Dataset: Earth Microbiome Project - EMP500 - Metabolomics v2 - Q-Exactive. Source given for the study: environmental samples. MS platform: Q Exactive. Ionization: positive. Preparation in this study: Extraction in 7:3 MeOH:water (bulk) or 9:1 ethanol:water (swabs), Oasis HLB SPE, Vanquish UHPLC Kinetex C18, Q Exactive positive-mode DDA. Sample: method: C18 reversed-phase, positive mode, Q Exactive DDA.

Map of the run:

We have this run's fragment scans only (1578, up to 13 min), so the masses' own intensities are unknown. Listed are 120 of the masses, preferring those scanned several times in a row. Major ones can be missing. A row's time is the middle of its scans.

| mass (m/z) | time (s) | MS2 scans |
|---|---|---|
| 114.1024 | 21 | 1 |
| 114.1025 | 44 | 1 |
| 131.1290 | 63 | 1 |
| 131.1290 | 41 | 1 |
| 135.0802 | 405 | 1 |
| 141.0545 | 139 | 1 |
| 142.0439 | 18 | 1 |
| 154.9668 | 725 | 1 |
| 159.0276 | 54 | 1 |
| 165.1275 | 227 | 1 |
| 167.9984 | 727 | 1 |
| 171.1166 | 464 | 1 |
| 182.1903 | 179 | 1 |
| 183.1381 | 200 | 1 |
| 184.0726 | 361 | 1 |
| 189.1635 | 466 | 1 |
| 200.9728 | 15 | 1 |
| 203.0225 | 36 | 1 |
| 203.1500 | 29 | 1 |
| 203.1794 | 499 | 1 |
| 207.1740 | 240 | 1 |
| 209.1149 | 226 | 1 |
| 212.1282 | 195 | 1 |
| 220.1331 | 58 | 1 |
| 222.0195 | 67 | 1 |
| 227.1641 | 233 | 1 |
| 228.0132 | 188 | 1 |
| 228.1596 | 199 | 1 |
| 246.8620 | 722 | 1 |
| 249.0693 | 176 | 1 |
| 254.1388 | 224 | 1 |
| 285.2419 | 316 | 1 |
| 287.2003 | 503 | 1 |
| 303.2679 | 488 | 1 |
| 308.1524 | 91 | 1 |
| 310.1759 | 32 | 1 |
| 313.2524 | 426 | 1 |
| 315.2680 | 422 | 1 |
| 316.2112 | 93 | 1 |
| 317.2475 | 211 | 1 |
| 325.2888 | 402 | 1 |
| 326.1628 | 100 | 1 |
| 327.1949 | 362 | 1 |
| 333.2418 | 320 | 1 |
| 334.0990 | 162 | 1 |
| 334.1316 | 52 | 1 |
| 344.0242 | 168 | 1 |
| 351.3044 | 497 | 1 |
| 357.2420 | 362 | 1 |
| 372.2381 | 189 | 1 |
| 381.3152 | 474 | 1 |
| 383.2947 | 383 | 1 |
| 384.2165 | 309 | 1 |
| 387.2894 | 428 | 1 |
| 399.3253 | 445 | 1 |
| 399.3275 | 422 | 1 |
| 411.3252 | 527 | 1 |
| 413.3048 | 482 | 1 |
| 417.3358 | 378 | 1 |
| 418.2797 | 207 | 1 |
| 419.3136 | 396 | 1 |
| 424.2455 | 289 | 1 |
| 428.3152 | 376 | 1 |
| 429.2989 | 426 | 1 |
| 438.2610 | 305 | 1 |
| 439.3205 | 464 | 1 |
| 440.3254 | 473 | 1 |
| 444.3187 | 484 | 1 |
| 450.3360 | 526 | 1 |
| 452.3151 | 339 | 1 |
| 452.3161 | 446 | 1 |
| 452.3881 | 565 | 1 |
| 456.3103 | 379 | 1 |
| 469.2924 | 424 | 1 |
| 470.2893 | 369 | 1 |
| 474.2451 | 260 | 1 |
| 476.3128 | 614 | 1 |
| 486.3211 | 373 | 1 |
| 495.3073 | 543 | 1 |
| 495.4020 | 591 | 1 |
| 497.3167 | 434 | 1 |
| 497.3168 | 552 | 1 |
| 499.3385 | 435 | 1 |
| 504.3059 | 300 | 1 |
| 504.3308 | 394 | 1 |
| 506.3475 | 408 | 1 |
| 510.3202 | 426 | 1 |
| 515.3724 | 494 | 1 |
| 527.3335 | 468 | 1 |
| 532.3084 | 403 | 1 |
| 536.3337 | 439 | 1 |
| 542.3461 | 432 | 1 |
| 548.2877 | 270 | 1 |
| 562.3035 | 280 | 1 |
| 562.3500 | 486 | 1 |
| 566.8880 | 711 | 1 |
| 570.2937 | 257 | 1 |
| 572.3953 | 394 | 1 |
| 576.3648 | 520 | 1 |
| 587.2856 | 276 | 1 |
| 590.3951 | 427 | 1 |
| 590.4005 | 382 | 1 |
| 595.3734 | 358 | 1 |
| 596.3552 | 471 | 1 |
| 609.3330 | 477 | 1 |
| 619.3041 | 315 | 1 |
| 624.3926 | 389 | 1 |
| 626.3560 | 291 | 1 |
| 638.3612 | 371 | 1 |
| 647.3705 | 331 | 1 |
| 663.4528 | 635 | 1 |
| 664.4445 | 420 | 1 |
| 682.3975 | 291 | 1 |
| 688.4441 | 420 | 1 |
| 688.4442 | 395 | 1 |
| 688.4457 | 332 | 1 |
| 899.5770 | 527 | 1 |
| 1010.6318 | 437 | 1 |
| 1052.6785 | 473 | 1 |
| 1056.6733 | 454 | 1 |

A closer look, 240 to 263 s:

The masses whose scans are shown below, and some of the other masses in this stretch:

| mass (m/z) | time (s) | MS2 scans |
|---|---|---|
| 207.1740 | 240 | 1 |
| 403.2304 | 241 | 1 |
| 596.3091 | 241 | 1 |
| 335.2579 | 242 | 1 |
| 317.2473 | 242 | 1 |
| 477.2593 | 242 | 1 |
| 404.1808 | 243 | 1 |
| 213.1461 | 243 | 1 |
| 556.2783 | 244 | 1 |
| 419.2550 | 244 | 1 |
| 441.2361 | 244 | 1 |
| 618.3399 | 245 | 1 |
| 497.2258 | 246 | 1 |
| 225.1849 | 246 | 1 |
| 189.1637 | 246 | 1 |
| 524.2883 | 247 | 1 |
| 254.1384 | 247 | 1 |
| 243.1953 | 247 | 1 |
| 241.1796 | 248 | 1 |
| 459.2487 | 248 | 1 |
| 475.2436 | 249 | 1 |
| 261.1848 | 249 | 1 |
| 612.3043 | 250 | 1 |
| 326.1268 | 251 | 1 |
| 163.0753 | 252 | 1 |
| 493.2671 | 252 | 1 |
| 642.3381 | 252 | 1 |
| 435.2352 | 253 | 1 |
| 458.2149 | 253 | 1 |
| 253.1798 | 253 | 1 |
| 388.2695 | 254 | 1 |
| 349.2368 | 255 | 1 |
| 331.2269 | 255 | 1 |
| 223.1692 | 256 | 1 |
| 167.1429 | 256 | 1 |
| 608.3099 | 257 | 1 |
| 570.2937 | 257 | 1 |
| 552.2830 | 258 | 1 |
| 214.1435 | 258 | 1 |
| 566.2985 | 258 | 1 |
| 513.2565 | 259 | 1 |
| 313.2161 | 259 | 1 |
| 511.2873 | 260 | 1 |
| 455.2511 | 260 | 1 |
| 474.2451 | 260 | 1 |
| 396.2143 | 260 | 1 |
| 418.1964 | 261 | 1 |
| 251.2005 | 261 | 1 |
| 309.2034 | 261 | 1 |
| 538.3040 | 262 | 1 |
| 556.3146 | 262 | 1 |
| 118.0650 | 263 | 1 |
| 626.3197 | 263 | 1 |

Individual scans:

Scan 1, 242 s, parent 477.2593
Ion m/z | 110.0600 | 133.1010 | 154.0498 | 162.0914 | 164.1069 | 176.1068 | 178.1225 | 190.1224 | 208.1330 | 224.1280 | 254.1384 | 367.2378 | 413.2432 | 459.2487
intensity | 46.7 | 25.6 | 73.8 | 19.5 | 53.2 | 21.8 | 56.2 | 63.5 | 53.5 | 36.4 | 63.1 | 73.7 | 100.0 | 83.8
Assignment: Likely formula C25H36N2O7 ([M+H]+, ion C25H37N2O7+). Confidence 0.85.
Peak formulas, by exact mass: 110.0600 = C6H8NO+; 154.0498 = C7H8NO3+; 162.0914 = C10H12NO+; 164.1069 = C10H14NO+; 176.1068 = C11H14NO+; 178.1225 = C11H16NO+; 190.1224 = C12H16NO+; 208.1330 = C12H18NO2+; 224.1280 = C12H18NO3+; 254.1384 = C13H20NO4+; 367.2378 = C23H31N2O2+; 413.2432 = C24H33N2O4+; 459.2487 = C25H35N2O6+

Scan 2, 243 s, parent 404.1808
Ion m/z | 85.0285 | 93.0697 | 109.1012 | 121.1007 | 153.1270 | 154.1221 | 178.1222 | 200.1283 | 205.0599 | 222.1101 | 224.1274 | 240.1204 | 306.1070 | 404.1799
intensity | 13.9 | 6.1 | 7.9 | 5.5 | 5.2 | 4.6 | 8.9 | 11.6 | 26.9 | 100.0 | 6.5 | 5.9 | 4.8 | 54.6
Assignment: Ranked ion formulas (unconfirmed): C20H26N3O6+ 0.40. Small ions: 153.1270 C10H17O+, 109.1012 C8H13+, 93.0697 C7H9+, 85.0285 C4H5O2+.

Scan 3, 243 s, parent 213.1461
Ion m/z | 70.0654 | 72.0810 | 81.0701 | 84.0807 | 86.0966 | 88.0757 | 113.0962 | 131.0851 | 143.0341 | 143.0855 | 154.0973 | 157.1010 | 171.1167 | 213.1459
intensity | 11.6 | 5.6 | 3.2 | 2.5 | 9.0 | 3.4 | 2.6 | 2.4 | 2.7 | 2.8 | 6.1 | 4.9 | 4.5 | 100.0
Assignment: Small ions: 154.0973 C7H12N3O+.

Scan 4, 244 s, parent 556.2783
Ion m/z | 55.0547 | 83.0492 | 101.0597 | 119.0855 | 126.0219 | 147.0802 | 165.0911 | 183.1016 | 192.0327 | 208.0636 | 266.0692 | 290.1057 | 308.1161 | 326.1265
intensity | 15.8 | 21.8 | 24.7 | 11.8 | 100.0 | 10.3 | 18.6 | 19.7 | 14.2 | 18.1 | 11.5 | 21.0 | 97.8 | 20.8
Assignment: Ranked ion formulas (unconfirmed): C24H46NO11S+ 0.86. Under C24H46NO11S+: assigned product ions: 326.1265 C12H24NO7S+, 308.1161 C12H22NO6S+, 290.1057 C12H20NO5S+, 266.0692 C9H16NO6S+, 208.0636 C7H14NO4S+, 192.0327 C6H10NO4S+, 183.1016 C10H15O3+, 165.0911 C10H13O2+, 147.0802 C10H11O+, 119.0855 C9H11+, 101.0597 C5H9O2+, 83.0492 C5H7O+, 55.0547 C4H7+.

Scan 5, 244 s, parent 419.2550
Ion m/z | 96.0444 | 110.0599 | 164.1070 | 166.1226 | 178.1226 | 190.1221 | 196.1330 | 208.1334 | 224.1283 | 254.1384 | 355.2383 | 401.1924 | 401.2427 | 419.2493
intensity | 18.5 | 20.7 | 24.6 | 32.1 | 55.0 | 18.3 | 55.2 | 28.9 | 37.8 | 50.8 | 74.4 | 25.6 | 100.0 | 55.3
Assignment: Ranked ion formulas (unconfirmed): C23H35N2O5+ 0.35. Mass differences fit CH2O2 + H2O to 355.2383. Small ions: 166.1226 C10H16NO+, 164.1070 C10H14NO+, 110.0599 C6H8NO+, 96.0444 C5H6NO+.

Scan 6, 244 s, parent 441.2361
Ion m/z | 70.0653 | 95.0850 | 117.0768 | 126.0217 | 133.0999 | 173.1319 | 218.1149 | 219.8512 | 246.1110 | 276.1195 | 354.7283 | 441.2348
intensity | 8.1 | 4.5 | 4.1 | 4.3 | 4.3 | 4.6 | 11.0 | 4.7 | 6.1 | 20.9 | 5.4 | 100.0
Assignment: Small ions: 173.1319 C13H17+, 95.0850 C7H11+, 70.0653 C4H8N+.

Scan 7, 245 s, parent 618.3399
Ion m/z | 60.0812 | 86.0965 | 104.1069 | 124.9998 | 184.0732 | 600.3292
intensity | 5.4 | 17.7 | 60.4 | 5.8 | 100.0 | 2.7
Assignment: Likely formula C30H52NO10P ([M+H]+, ion C30H53NO10P+). Confidence 0.75. Class: Glycerophospholipids.
Peak formulas, by exact mass: 60.0812 = C3H10N+; 86.0965 = C5H12N+; 104.1069 = C5H14NO+; 124.9998 = C2H6O4P+; 184.0732 = C5H15NO4P+

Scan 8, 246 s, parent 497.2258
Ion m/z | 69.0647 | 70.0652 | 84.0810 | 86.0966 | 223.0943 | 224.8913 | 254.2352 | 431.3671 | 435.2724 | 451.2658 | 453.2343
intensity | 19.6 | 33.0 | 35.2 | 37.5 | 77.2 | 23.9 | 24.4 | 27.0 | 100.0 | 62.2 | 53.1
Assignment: Best ion formula, uncertain: C25H34N2NaO7+. Another ion of the same compound would help confirm this. Confidence 0.84.
Peak formulas, by exact mass: 70.0652 = C4H8N+; 84.0810 = C5H10N+; 86.0966 = C5H12N+; 223.0943 = C10H16NaO4+; 453.2343 = C24H34N2NaO5+

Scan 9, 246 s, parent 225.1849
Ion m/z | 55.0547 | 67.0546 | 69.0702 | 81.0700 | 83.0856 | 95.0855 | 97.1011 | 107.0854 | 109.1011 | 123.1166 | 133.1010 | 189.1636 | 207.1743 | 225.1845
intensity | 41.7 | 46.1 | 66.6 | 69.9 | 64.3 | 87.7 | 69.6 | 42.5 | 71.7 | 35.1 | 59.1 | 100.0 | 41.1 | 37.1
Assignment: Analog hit: 16-hydroxypalmitic acid | O=C(O)CCCCCCCCCCCCCCCO | [M+H-H2O]+ | delta -30.0470 | -C2H6. Ion formula C14H25O2+. The link is tentative.
Peak formulas, by exact mass: 55.0547 = C4H7+; 67.0546 = C5H7+; 69.0702 = C5H9+; 81.0700 = C6H9+; 83.0856 = C6H11+; 95.0855 = C7H11+; 97.1011 = C7H13+; 107.0854 = C8H11+; 109.1011 = C8H13+; 189.1636 = C14H21+; 207.1743 = C14H23O+; 225.1845 = C14H25O2+ (precursor)

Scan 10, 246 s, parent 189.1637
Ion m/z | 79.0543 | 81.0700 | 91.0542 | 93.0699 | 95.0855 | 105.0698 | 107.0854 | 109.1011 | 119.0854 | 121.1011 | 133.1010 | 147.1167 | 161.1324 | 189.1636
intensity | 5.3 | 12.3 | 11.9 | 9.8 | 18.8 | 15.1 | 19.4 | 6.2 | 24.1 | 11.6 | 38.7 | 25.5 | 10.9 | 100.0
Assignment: Composition C14H21+; not identified further. Confidence 1.00.
Peak formulas, by exact mass: 79.0543 = C6H7+; 81.0700 = C6H9+; 91.0542 = C7H7+; 93.0699 = C7H9+; 95.0855 = C7H11+; 105.0698 = C8H9+; 107.0854 = C8H11+; 109.1011 = C8H13+; 119.0854 = C9H11+; 147.1167 = C11H15+; 161.1324 = C12H17+; 189.1636 = C14H21+ (precursor)

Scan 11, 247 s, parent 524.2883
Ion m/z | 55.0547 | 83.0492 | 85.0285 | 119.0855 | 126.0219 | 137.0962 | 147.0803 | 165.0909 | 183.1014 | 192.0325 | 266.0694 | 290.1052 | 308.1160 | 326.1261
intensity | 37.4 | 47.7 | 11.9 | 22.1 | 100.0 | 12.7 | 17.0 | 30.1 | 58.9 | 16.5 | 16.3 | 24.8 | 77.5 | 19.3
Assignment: Ranked ion formulas (unconfirmed): C24H46NO9S+ 0.37. Small ions: 137.0962 C9H13O+, 119.0855 C9H11+, 85.0285 C4H5O2+, 83.0492 C5H7O+, 55.0547 C4H7+.

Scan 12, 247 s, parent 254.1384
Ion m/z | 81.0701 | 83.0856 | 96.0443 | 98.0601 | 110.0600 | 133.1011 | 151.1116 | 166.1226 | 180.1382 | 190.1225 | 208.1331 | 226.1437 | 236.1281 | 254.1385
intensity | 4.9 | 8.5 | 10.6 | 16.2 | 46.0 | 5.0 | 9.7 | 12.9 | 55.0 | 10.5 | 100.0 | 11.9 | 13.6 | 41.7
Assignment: Composition C13H20NO4+; not identified further. Confidence 1.00.
Peak formulas, by exact mass: 81.0701 = C6H9+; 83.0856 = C6H11+; 96.0443 = C5H6NO+; 98.0601 = C5H8NO+; 110.0600 = C6H8NO+; 151.1116 = C10H15O+; 166.1226 = C10H16NO+; 180.1382 = C11H18NO+; 190.1225 = C12H16NO+; 208.1331 = C12H18NO2+; 226.1437 = C12H20NO3+; 236.1281 = C13H18NO3+; 254.1385 = C13H20NO4+ (precursor)

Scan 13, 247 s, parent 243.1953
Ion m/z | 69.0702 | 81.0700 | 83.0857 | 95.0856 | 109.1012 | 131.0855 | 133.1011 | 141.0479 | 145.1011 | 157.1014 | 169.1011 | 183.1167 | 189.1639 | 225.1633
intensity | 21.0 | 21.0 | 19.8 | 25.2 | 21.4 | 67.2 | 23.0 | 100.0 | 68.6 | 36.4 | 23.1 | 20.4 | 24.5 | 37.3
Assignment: Mass differences fit 3 H2O to 189.1639. Small ions: 109.1012 C8H13+, 95.0856 C7H11+, 83.0857 C6H11+, 81.0700 C6H9+, 69.0702 C5H9+.

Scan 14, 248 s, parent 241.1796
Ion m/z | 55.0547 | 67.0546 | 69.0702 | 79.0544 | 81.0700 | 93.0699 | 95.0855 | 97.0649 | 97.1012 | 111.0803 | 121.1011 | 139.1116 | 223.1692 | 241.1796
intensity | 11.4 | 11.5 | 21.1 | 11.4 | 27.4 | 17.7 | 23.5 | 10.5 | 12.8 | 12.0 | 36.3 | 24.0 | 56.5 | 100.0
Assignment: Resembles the [M+H-H2O]+ spectrum of FA 18:1;O2 (m/z 297.2424); the precursor differs by -C4H8. Ion formula C14H25O3+. The link is tentative.
Peak formulas, by exact mass: 55.0547 = C4H7+; 67.0546 = C5H7+; 69.0702 = C5H9+; 79.0544 = C6H7+; 81.0700 = C6H9+; 93.0699 = C7H9+; 95.0855 = C7H11+; 97.0649 = C6H9O+; 97.1012 = C7H13+; 111.0803 = C7H11O+; 139.1116 = C9H15O+; 223.1692 = C14H23O2+; 241.1796 = C14H25O3+ (precursor)

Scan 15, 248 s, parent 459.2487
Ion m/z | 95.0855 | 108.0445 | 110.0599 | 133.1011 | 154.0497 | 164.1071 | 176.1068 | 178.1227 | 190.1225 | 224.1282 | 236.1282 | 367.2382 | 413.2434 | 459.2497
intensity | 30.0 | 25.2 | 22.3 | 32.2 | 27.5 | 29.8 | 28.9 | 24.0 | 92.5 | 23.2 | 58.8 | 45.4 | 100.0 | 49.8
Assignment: Likely formula C25H34N2O6 ([M+H]+, ion C25H35N2O6+). Confidence 0.82. Class: Prenol lipids.
Peak formulas, by exact mass: 95.0855 = C7H11+; 108.0445 = C6H6NO+; 110.0599 = C6H8NO+; 154.0497 = C7H8NO3+; 164.1071 = C10H14NO+; 176.1068 = C11H14NO+; 178.1227 = C11H16NO+; 190.1225 = C12H16NO+; 224.1282 = C12H18NO3+; 236.1282 = C13H18NO3+; 367.2382 = C23H31N2O2+; 413.2434 = C24H33N2O4+; 459.2497 = C25H35N2O6+ (precursor)

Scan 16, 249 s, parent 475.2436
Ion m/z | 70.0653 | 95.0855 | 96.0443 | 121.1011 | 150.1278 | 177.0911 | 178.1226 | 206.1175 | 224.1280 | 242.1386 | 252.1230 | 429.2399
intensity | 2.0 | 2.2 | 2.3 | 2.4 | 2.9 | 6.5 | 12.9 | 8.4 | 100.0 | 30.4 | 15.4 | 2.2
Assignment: Best ion formula, uncertain: C25H35N2O7+. Confidence 0.86.
Peak formulas, by exact mass: 177.0911 = C11H13O2+; 178.1226 = C11H16NO+; 206.1175 = C12H16NO2+; 224.1280 = C12H18NO3+; 242.1386 = C12H20NO4+; 252.1230 = C13H18NO4+

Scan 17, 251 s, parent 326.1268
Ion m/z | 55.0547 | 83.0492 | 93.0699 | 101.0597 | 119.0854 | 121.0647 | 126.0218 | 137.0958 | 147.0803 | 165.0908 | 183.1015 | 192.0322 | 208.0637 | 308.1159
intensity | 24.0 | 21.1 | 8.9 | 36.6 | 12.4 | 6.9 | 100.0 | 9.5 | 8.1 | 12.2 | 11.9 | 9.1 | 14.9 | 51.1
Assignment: Composition C12H24NO7S+; not identified further. Confidence 0.93. Class: Fatty Acyls.
Peak formulas, by exact mass: 55.0547 = C4H7+; 83.0492 = C5H7O+; 93.0699 = C7H9+; 101.0597 = C5H9O2+; 119.0854 = C9H11+; 121.0647 = C8H9O+; 126.0218 = C2H8NO3S+; 137.0958 = C9H13O+; 147.0803 = C10H11O+; 165.0908 = C10H13O2+; 183.1015 = C10H15O3+; 192.0322 = C6H10NO4S+; 208.0637 = C7H14NO4S+; 308.1159 = C12H22NO6S+

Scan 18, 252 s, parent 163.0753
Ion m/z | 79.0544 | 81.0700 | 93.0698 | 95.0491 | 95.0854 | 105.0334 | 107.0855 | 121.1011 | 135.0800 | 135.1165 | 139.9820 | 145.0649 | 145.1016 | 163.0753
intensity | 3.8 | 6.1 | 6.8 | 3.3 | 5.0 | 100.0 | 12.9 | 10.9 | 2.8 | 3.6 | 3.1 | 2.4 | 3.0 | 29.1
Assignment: Composition C10H11O2+; not identified further. Confidence 1.00.
Peak formulas, by exact mass: 81.0700 = C6H9+; 93.0698 = C7H9+; 105.0334 = C7H5O+; 107.0855 = C8H11+; 163.0753 = C10H11O2+ (precursor)

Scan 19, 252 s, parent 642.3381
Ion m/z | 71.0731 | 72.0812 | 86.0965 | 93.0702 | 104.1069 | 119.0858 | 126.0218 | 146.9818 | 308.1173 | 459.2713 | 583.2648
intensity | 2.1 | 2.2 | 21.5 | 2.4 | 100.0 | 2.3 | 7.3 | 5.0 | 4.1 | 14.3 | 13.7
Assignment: Best ion formula, uncertain: C30H54NNaO10P+. Confidence 0.72. Class: Glycerophospholipids. Another ion of the same compound would help confirm this.
Peak formulas, by exact mass: 86.0965 = C5H12N+; 104.1069 = C5H14NO+; 146.9818 = C2H5NaO4P+; 583.2648 = C27H45NaO10P+

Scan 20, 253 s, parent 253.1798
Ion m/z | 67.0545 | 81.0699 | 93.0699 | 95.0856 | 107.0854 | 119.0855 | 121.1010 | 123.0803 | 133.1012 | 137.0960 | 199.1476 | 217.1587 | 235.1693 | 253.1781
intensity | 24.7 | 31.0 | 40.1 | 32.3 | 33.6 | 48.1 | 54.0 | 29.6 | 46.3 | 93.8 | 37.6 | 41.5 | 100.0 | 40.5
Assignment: Likely formula C15H24O3 ([M+H]+, ion C15H25O3+). Confidence 0.74.
Peak formulas, by exact mass: 67.0545 = C5H7+; 81.0699 = C6H9+; 93.0699 = C7H9+; 95.0856 = C7H11+; 107.0854 = C8H11+; 119.0855 = C9H11+; 123.0803 = C8H11O+; 137.0960 = C9H13O+; 199.1476 = C15H19+; 217.1587 = C15H21O+; 235.1693 = C15H23O2+; 253.1781 = C15H25O3+ (precursor)
Structure candidates for C15H24O3 [M+H]+, most likely first: 3-Methyl-5-propyl-2-furanheptanoic acid, CCCc1cc(C)c(CCCCCCC(=O)O)o1, p=0.16; something else, p=0.84

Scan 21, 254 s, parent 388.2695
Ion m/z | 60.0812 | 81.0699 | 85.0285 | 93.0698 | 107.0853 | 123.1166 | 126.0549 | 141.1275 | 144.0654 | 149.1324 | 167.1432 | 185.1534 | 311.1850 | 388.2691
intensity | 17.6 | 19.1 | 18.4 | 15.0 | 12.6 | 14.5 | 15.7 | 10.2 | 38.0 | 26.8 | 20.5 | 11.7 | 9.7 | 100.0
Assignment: Level 3: CAR 13:1;O2 | C20H37NO6 | [M+H]+. The places of the oxygens and of any double bond are not determined.
Peak formulas, by exact mass: 60.0812 = C3H10N+; 81.0699 = C6H9+; 85.0285 = C4H5O2+; 93.0698 = C7H9+; 107.0853 = C8H11+; 126.0549 = C6H8NO2+; 141.1275 = C9H17O+; 144.0654 = C6H10NO3+; 149.1324 = C11H17+; 167.1432 = C11H19O+; 185.1534 = C11H21O2+; 311.1850 = C17H27O5+; 388.2691 = C20H38NO6+ (precursor)

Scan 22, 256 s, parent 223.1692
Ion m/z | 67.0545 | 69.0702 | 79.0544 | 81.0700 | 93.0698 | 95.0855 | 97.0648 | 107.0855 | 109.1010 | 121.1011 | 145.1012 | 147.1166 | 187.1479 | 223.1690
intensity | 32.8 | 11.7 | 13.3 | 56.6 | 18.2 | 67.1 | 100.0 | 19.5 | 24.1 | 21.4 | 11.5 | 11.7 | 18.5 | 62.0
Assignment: Composition C14H23O2+; not identified further. Confidence 1.00.
Peak formulas, by exact mass: 67.0545 = C5H7+; 69.0702 = C5H9+; 79.0544 = C6H7+; 81.0700 = C6H9+; 93.0698 = C7H9+; 95.0855 = C7H11+; 97.0648 = C6H9O+; 107.0855 = C8H11+; 109.1010 = C8H13+; 145.1012 = C11H13+; 147.1166 = C11H15+; 187.1479 = C14H19+; 223.1690 = C14H23O2+ (precursor)

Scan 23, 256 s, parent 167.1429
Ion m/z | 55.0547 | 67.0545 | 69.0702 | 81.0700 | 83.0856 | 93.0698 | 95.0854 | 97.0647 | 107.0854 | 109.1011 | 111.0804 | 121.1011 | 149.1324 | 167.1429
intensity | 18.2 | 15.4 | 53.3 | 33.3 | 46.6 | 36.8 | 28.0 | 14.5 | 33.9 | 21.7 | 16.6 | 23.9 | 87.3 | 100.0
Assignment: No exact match. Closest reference: 12-Hydroxy lauric acid, O=C(O)CCCCCCCCCCCO ([M+H-2H2O]+ 181.1587), shifted by -14.0157 (-CH2). That gives C11H19O+.
Peak formulas, by exact mass: 55.0547 = C4H7+; 67.0545 = C5H7+; 69.0702 = C5H9+; 81.0700 = C6H9+; 83.0856 = C6H11+; 93.0698 = C7H9+; 95.0854 = C7H11+; 97.0647 = C6H9O+; 107.0854 = C8H11+; 109.1011 = C8H13+; 111.0804 = C7H11O+; 149.1324 = C11H17+; 167.1429 = C11H19O+ (precursor)

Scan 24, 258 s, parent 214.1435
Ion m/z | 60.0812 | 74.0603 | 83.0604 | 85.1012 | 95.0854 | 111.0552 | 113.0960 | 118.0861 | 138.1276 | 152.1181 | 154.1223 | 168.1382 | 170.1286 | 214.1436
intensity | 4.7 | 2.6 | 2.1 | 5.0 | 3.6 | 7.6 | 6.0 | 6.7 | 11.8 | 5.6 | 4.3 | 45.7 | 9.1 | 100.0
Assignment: Composition C11H20NO3+; not identified further. Confidence 1.00. Class: Carboxylic acids and derivatives.
Peak formulas, by exact mass: 60.0812 = C3H10N+; 74.0603 = C3H8NO+; 85.1012 = C6H13+; 95.0854 = C7H11+; 113.0960 = C7H13O+; 118.0861 = C5H12NO2+; 138.1276 = C9H16N+; 154.1223 = C9H16NO+; 168.1382 = C10H18NO+; 214.1436 = C11H20NO3+ (precursor)

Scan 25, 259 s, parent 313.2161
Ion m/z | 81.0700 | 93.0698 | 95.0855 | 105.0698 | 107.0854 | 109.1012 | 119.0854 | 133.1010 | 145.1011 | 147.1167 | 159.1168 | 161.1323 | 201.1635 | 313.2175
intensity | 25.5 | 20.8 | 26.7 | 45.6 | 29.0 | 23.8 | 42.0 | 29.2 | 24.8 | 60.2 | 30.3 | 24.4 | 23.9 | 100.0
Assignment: Composition C21H29O2+; not identified further. Confidence 0.99.
Peak formulas, by exact mass: 81.0700 = C6H9+; 93.0698 = C7H9+; 95.0855 = C7H11+; 105.0698 = C8H9+; 107.0854 = C8H11+; 109.1012 = C8H13+; 119.0854 = C9H11+; 145.1011 = C11H13+; 147.1167 = C11H15+; 159.1168 = C12H15+; 161.1323 = C12H17+; 201.1635 = C15H21+; 313.2175 = C21H29O2+ (precursor)

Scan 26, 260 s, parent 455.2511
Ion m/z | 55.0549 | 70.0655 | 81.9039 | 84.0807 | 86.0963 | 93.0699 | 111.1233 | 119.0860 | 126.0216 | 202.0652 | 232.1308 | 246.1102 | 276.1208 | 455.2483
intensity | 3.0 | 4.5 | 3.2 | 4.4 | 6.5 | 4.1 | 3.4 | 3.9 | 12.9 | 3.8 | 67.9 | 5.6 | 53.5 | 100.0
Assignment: Ranked ion formulas (unconfirmed): C24H36N2NaO5+ 0.15. Small ions: 119.0860 C9H11+, 93.0699 C7H9+, 86.0963 C5H12N+, 84.0807 C5H10N+, 70.0655 C4H8N+.

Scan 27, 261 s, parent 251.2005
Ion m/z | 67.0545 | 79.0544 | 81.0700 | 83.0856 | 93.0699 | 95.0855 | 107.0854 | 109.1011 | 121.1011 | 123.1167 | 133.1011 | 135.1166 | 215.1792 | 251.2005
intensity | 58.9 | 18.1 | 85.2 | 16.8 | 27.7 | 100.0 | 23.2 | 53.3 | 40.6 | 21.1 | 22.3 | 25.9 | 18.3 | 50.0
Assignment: Composition C16H27O2+; not identified further. Confidence 1.00. Class: Fatty Acyls.
Peak formulas, by exact mass: 67.0545 = C5H7+; 79.0544 = C6H7+; 81.0700 = C6H9+; 83.0856 = C6H11+; 93.0699 = C7H9+; 95.0855 = C7H11+; 107.0854 = C8H11+; 109.1011 = C8H13+; 215.1792 = C16H23+; 251.2005 = C16H27O2+ (precursor)

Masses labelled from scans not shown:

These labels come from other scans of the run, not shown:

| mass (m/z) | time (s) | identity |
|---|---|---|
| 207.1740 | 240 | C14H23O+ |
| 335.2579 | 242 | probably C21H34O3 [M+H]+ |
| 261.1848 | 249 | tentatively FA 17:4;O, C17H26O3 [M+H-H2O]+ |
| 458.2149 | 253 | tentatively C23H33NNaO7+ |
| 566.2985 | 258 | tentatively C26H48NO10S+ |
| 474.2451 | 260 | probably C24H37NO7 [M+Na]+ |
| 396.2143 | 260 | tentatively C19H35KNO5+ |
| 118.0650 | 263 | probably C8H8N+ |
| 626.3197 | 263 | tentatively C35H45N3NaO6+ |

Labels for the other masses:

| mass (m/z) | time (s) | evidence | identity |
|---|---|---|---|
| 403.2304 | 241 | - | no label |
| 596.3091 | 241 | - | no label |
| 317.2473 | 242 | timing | probably [M+H-H2O]+ of the molecule that gives 335.2579 (C21H34O3) |
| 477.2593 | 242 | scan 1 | probably C25H36N2O7 [M+H]+ |
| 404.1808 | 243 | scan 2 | no label |
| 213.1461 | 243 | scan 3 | no label |
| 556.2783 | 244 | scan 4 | no label |
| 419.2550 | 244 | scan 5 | no label |
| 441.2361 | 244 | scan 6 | no label |
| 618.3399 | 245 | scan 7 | probably C30H52NO10P [M+H]+ |
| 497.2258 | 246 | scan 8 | tentatively C25H34N2NaO7+ |
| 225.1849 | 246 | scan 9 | C14H25O2+ |
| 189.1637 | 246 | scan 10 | C14H21+ |
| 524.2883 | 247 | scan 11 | no label |
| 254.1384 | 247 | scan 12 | C13H20NO4+ |
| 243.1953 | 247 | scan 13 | no label |
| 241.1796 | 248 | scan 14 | C14H25O3+ |
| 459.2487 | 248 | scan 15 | probably C25H34N2O6 [M+H]+ |
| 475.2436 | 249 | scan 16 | tentatively C25H35N2O7+ |
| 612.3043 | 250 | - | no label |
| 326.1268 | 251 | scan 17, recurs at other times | C12H24NO7S+ (perhaps background, or a peak's tail) |
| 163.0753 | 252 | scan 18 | C10H11O2+ |
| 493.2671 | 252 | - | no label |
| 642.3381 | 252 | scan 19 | tentatively C30H54NNaO10P+ |
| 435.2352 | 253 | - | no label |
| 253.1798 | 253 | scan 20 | probably C15H24O3 [M+H]+ |
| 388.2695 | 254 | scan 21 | CAR 13:1;O2, C20H37NO6 [M+H]+ |
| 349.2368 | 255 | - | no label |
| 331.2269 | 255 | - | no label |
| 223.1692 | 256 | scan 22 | C14H23O2+ |
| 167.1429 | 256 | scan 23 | C11H19O+ |
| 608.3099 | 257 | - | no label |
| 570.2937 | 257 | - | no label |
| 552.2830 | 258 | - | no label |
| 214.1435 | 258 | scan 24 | C11H20NO3+ |
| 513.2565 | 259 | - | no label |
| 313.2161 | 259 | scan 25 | C21H29O2+ |
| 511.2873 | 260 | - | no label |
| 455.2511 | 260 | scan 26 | no label |
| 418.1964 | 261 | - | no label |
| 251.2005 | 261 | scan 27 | C16H27O2+ |
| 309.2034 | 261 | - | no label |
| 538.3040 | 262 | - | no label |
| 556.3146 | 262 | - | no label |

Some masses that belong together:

- At 242 s, 2 masses probably come from one molecule, C21H34O3: 335.2579 [M+H]+ and 317.2473 [M+H-H2O]+.